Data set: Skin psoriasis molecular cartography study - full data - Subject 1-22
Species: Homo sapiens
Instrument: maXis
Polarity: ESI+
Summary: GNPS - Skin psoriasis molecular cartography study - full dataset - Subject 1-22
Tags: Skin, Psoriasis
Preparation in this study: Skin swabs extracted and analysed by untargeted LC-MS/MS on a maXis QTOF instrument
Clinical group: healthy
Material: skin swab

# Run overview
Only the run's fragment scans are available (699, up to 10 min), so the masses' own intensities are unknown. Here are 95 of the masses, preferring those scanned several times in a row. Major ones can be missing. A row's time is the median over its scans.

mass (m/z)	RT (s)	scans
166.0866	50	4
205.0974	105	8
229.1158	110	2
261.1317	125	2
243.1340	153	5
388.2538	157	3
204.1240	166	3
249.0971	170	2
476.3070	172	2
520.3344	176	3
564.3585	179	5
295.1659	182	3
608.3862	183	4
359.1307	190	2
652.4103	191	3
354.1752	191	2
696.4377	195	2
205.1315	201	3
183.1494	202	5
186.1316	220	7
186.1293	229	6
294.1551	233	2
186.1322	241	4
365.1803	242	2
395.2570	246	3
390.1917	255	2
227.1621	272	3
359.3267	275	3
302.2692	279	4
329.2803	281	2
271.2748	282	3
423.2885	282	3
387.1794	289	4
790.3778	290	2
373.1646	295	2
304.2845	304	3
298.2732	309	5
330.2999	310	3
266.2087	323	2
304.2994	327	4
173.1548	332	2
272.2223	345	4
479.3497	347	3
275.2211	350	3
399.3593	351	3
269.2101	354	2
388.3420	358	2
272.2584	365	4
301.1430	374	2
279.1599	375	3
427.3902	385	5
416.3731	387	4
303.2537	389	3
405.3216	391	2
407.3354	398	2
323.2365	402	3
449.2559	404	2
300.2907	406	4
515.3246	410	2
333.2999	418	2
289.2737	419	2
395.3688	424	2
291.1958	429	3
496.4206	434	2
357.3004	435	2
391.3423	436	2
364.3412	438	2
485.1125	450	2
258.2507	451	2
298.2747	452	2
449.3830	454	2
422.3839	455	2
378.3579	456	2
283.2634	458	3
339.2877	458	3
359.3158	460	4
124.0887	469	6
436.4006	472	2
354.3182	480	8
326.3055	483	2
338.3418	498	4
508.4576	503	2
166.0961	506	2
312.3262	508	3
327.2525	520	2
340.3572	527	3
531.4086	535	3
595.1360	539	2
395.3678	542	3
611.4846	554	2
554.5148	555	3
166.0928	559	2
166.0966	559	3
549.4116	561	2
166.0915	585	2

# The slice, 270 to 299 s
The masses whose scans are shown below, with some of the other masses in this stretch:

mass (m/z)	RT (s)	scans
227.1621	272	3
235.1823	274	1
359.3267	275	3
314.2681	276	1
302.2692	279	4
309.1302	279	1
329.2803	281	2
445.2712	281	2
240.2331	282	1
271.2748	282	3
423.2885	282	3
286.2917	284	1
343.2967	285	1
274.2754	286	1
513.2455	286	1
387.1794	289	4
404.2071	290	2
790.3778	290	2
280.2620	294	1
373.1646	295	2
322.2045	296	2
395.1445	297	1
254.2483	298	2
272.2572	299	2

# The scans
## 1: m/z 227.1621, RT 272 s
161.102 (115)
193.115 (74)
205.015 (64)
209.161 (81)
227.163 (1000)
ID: Tentative composition C13H23O3+. This scan alone may not settle the call.

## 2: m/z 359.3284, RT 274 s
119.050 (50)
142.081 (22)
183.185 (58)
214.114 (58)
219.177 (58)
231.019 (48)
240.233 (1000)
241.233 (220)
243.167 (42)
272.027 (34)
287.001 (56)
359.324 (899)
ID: [M]+ of C20H43N2O3; a weak lead is CCCCCCCCCCCC(=O)NCCC[N+](C)(C)CC(O)CO or something close to it. This scan alone may not settle the call.
Fragment ions: 359.324 precursor; 240.233 C15H30NO+ (C5H13NO2 lost); 183.185 C11H23N2+ (C9H20O3 lost); 119.050 C8H7O+

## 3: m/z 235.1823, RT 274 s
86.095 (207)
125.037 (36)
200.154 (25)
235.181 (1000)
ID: Tentative composition C14H23N2O+. This scan alone may not settle the call.

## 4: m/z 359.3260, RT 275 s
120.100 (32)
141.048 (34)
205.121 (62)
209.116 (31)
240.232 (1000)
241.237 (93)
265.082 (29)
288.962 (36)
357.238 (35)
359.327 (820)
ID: Tentative composition C20H43N2O3+. This scan alone may not settle the call.
Fragment ions: 359.327 precursor; 240.232 C15H30NO+ (C5H13NO2 lost)

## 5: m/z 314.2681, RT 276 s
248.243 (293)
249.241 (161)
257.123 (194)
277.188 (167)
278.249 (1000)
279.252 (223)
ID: Likely formula C18H35NO3 ([M+H]+, ion C18H36NO3+).

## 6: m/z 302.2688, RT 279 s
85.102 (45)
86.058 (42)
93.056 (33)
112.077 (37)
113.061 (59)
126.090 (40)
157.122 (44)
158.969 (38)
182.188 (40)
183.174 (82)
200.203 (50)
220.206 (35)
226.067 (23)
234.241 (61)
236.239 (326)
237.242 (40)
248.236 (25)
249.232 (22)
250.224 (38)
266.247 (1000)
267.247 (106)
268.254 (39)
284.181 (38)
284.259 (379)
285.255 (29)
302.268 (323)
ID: Composition C17H36NO3+; not identified further. This scan alone may not settle the call.
Possible structures for C17H35NO3 [M+H]+ (probability): 2-dodecyl-5-(hydroxymethyl)pyrrolidine-3,4-diol, CCCCCCCCCCCCC1NC(CO)C(O)C1O, p=0.12; 2-(hydroxymethyl)-6-undecylpiperidine-3,4-diol, CCCCCCCCCCCC1CC(O)C(O)C(CO)N1, p=0.07; 2-(1-hydroxytridecyl)pyrrolidine-3,4-diol, CCCCCCCCCCCCC(O)C1NCC(O)C1O, p=0.06; something else, p=0.75
Fragment ions: 302.268 precursor; 284.259 C17H34NO2+ (H2O lost); 266.247 C17H32NO+ (2 H2O lost); 183.174 C12H23O+ (C5H13NO2 lost); 157.122 C9H17O2+ (C8H19NO lost); 126.090 C7H12NO+; 85.102 C6H13+

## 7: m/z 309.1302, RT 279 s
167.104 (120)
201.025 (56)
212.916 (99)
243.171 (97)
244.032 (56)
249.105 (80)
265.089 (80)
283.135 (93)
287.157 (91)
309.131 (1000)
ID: Tentative composition C14H22NaO6+. This ion alone may not settle the call.

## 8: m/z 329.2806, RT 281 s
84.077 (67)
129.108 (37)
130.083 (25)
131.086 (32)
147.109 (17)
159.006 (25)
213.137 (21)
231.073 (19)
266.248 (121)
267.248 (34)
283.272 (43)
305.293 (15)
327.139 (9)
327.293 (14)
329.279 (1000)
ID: Composition C18H37N2O3+; not identified further. This scan alone may not settle the call.

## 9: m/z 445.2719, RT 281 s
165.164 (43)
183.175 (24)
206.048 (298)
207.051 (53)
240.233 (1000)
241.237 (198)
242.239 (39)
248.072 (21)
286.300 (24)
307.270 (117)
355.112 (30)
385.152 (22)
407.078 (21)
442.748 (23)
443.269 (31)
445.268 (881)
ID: [M+Na]+ of C20H42N2O5S; probably CCCCCCCCCCCC(=O)NCCC[N+](C)(C)CC(O)CS(=O)(=O)[O-] or a near isomer. Class: Fatty Acyls. This ion alone may not settle the call.
Fragment ions: 445.268 precursor; 307.270 C17H36N2NaO+ (C3H6O4S lost); 240.233 C15H30NO+; 206.048 C7H12NO4S+; 165.164 C12H21+

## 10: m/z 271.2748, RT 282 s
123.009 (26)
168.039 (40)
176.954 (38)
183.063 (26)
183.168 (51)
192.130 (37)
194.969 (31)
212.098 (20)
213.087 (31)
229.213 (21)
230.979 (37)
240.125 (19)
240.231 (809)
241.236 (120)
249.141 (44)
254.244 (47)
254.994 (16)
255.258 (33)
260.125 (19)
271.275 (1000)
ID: [M+H]+ of C16H34N2O; a weak lead is putrescine-C12:0, CCCCCCCCCCCC(=O)NCCCCN or something close to it. This scan alone may not settle the call.
Fragment ions: 271.275 precursor; 240.231 C15H30NO+ (CH5N lost)

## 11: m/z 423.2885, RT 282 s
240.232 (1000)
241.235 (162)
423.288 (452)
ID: Comes out with scan 9, and together they fit one molecule, C20H42N2O5S, as [M+Na]+ there and [M+H]+ here. [M+H]+ of C20H42N2O5S; probably CCCCCCCCCCCC(=O)NCCC[N+](C)(C)CC(O)CS(=O)(=O)[O-] or a near isomer. Class: Fatty Acyls.
Fragment ions: 423.288 precursor; 240.232 C15H30NO+ (C5H13NO4S lost)

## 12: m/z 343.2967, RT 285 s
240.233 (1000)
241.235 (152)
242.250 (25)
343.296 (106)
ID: Tentative composition C19H39N2O3+.
Fragment ions: 343.296 precursor; 240.233 C15H30NO+ (C4H9NO2 lost)

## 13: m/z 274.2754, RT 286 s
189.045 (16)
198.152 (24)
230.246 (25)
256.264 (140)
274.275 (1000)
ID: Tentative composition C16H36NO2+.
Fragment ions: 274.275 precursor; 256.264 C16H34NO+ (H2O lost); 230.246 C14H32NO+ (C2H4O lost)

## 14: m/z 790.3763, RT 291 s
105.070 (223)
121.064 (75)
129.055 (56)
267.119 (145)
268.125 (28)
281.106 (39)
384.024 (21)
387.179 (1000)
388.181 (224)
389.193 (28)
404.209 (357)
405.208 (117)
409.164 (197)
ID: Tentative composition C44H56NO12+. This ion alone may not settle the call.
Fragment ions: 409.164 C24H25O6+; 387.179 C22H27O6+; 129.055 C6H9O3+; 121.064 C8H9O+; 105.070 C8H9+

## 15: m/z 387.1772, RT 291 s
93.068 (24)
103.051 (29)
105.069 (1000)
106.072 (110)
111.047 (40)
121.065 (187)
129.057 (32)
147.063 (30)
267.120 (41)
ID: Tentatively Cc1ccc(C2OC3COC(c4ccc(C)cc4)OC3C(C(O)CO)O2)cc1 (C22H26O6, [M+H]+).
Possible structures for C22H26O6 [M+H]+ (probability): Cc1ccc(C2OC3COC(c4ccc(C)cc4)OC3C(C(O)CO)O2)cc1, p=0.51; Cc1ccc(C2OCC(C3OC(c4ccc(C)cc4)OC3C(O)CO)O2)cc1, p=0.05; Cc1ccc(C2OCC(C(O)C(O)C3COC(c4ccc(C)cc4)O3)O2)cc1, p=0.04; something else, p=0.40
Fragment ions: 121.065 C8H9O+; 105.069 C8H9+

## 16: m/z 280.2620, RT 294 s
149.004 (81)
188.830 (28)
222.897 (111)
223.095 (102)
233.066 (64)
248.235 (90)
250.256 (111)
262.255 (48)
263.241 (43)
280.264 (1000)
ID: Tentative composition C18H34NO+. This scan alone may not settle the call.

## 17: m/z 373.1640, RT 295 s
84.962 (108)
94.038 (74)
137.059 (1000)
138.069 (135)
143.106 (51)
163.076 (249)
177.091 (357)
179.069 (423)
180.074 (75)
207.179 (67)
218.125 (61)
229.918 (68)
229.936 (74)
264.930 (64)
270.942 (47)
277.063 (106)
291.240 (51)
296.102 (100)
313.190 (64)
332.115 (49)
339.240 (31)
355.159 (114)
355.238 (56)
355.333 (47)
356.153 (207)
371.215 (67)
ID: [M+H]+ of C21H24O6; a weak lead is Tetrahydrocurcumin, COc1cc(CCC(=O)CC(=O)CCc2ccc(O)c(OC)c2)ccc1O or something close to it. This ion alone may not settle the call.
Fragment ions: 296.102 C18H16O4+•; 179.069 C10H11O3+ (C11H14O3 lost); 177.091 C11H13O2+ (C10H12O4 lost); 163.076 C10H11O2+; 143.106 C8H15O2+; 137.059 C8H9O2+

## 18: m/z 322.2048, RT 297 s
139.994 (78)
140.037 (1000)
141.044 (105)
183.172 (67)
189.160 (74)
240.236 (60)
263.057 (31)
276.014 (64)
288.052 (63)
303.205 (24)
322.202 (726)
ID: Likely formula C15H31NO4S ([M+H]+, ion C15H32NO4S+). Class: Fatty Acyls. This scan alone may not settle the call.
Possible structures for C15H31NO4S [M+H]+ (probability): 2-[dodecanoyl(methyl)amino]ethanesulfonic acid, CCCCCCCCCCCC(=O)N(C)CCS(=O)(=O)O, p=0.46; something else, p=0.54
Fragment ions: 322.202 precursor; 140.037 C3H10NO3S+ (C12H22O lost)

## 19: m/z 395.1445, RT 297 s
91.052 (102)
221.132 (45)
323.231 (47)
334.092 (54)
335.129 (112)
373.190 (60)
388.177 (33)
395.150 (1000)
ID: Elutes with scan 17, and together they fit one molecule, C21H24O6, as [M+H]+ there and [M+Na]+ here. That would make the ion C21H24NaO6+.
Fragment ions: 395.150 precursor; 335.129 C21H19O4+

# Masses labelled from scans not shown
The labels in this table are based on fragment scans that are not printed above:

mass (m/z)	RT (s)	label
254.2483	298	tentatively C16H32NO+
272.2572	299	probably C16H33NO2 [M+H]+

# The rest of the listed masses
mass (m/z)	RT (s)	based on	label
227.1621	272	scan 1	tentatively C13H23O3+
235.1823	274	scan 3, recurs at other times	tentatively C14H23N2O+ (perhaps background, or a peak's tail)
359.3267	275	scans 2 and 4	tentatively CCCCCCCCCCCC(=O)NCCC[N+](C)(C)CC(O)CO or an isomer, C20H43N2O3 [M]+, usually a lab contaminant
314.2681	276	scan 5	probably C18H35NO3 [M+H]+
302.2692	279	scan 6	probably C17H36NO3+
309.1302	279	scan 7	tentatively C14H22NaO6+
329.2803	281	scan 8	probably C18H37N2O3+
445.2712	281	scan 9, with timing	probably [M+Na]+ of the molecule that gives 423.2885 (C20H42N2O5S), usually a lab contaminant
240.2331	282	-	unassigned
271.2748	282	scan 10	tentatively putrescine-C12:0 or an isomer, C16H34N2O [M+H]+
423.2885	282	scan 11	likely CCCCCCCCCCCC(=O)NCCC[N+](C)(C)CC(O)CS(=O)(=O)[O-] or an isomer, C20H42N2O5S [M+H]+, usually a lab contaminant
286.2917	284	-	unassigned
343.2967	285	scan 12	tentatively C19H39N2O3+
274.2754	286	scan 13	tentatively C16H36NO2+
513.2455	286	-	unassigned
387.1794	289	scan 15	tentatively Cc1ccc(C2OC3COC(c4ccc(C)cc4)OC3C(C(O)CO)O2)cc1, C22H26O6 [M+H]+
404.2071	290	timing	probably [M+NH4]+ of the molecule that gives 387.1794 (C22H26O6)
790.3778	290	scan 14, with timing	probably [2M+NH4]+ of the molecule that gives 387.1794 (C22H26O6)
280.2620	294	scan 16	tentatively C18H34NO+
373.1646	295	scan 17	tentatively Tetrahydrocurcumin or an isomer, C21H24O6 [M+H]+
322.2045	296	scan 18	probably C15H31NO4S [M+H]+
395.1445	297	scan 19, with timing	probably [M+Na]+ of the molecule that gives 373.1646 (tentatively Tetrahydrocurcumin or an isomer)

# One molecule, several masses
- At 282 s, 2 masses probably come from one molecule, likely CCCCCCCCCCCC(=O)NCCC[N+](C)(C)CC(O)CS(=O)(=O)[O-] or an isomer (C20H42N2O5S), usually a lab contaminant: 423.2885 [M+H]+ and 445.2712 [M+Na]+.
- At 289 s, 3 masses probably come from one molecule, tentatively Cc1ccc(C2OC3COC(c4ccc(C)cc4)OC3C(C(O)CO)O2)cc1 (C22H26O6): 387.1794 [M+H]+, 404.2071 [M+NH4]+ and 790.3778 [2M+NH4]+.
- At 295 s, 2 masses probably come from one molecule, tentatively Tetrahydrocurcumin or an isomer (C21H24O6): 373.1646 [M+H]+ and 395.1445 [M+Na]+.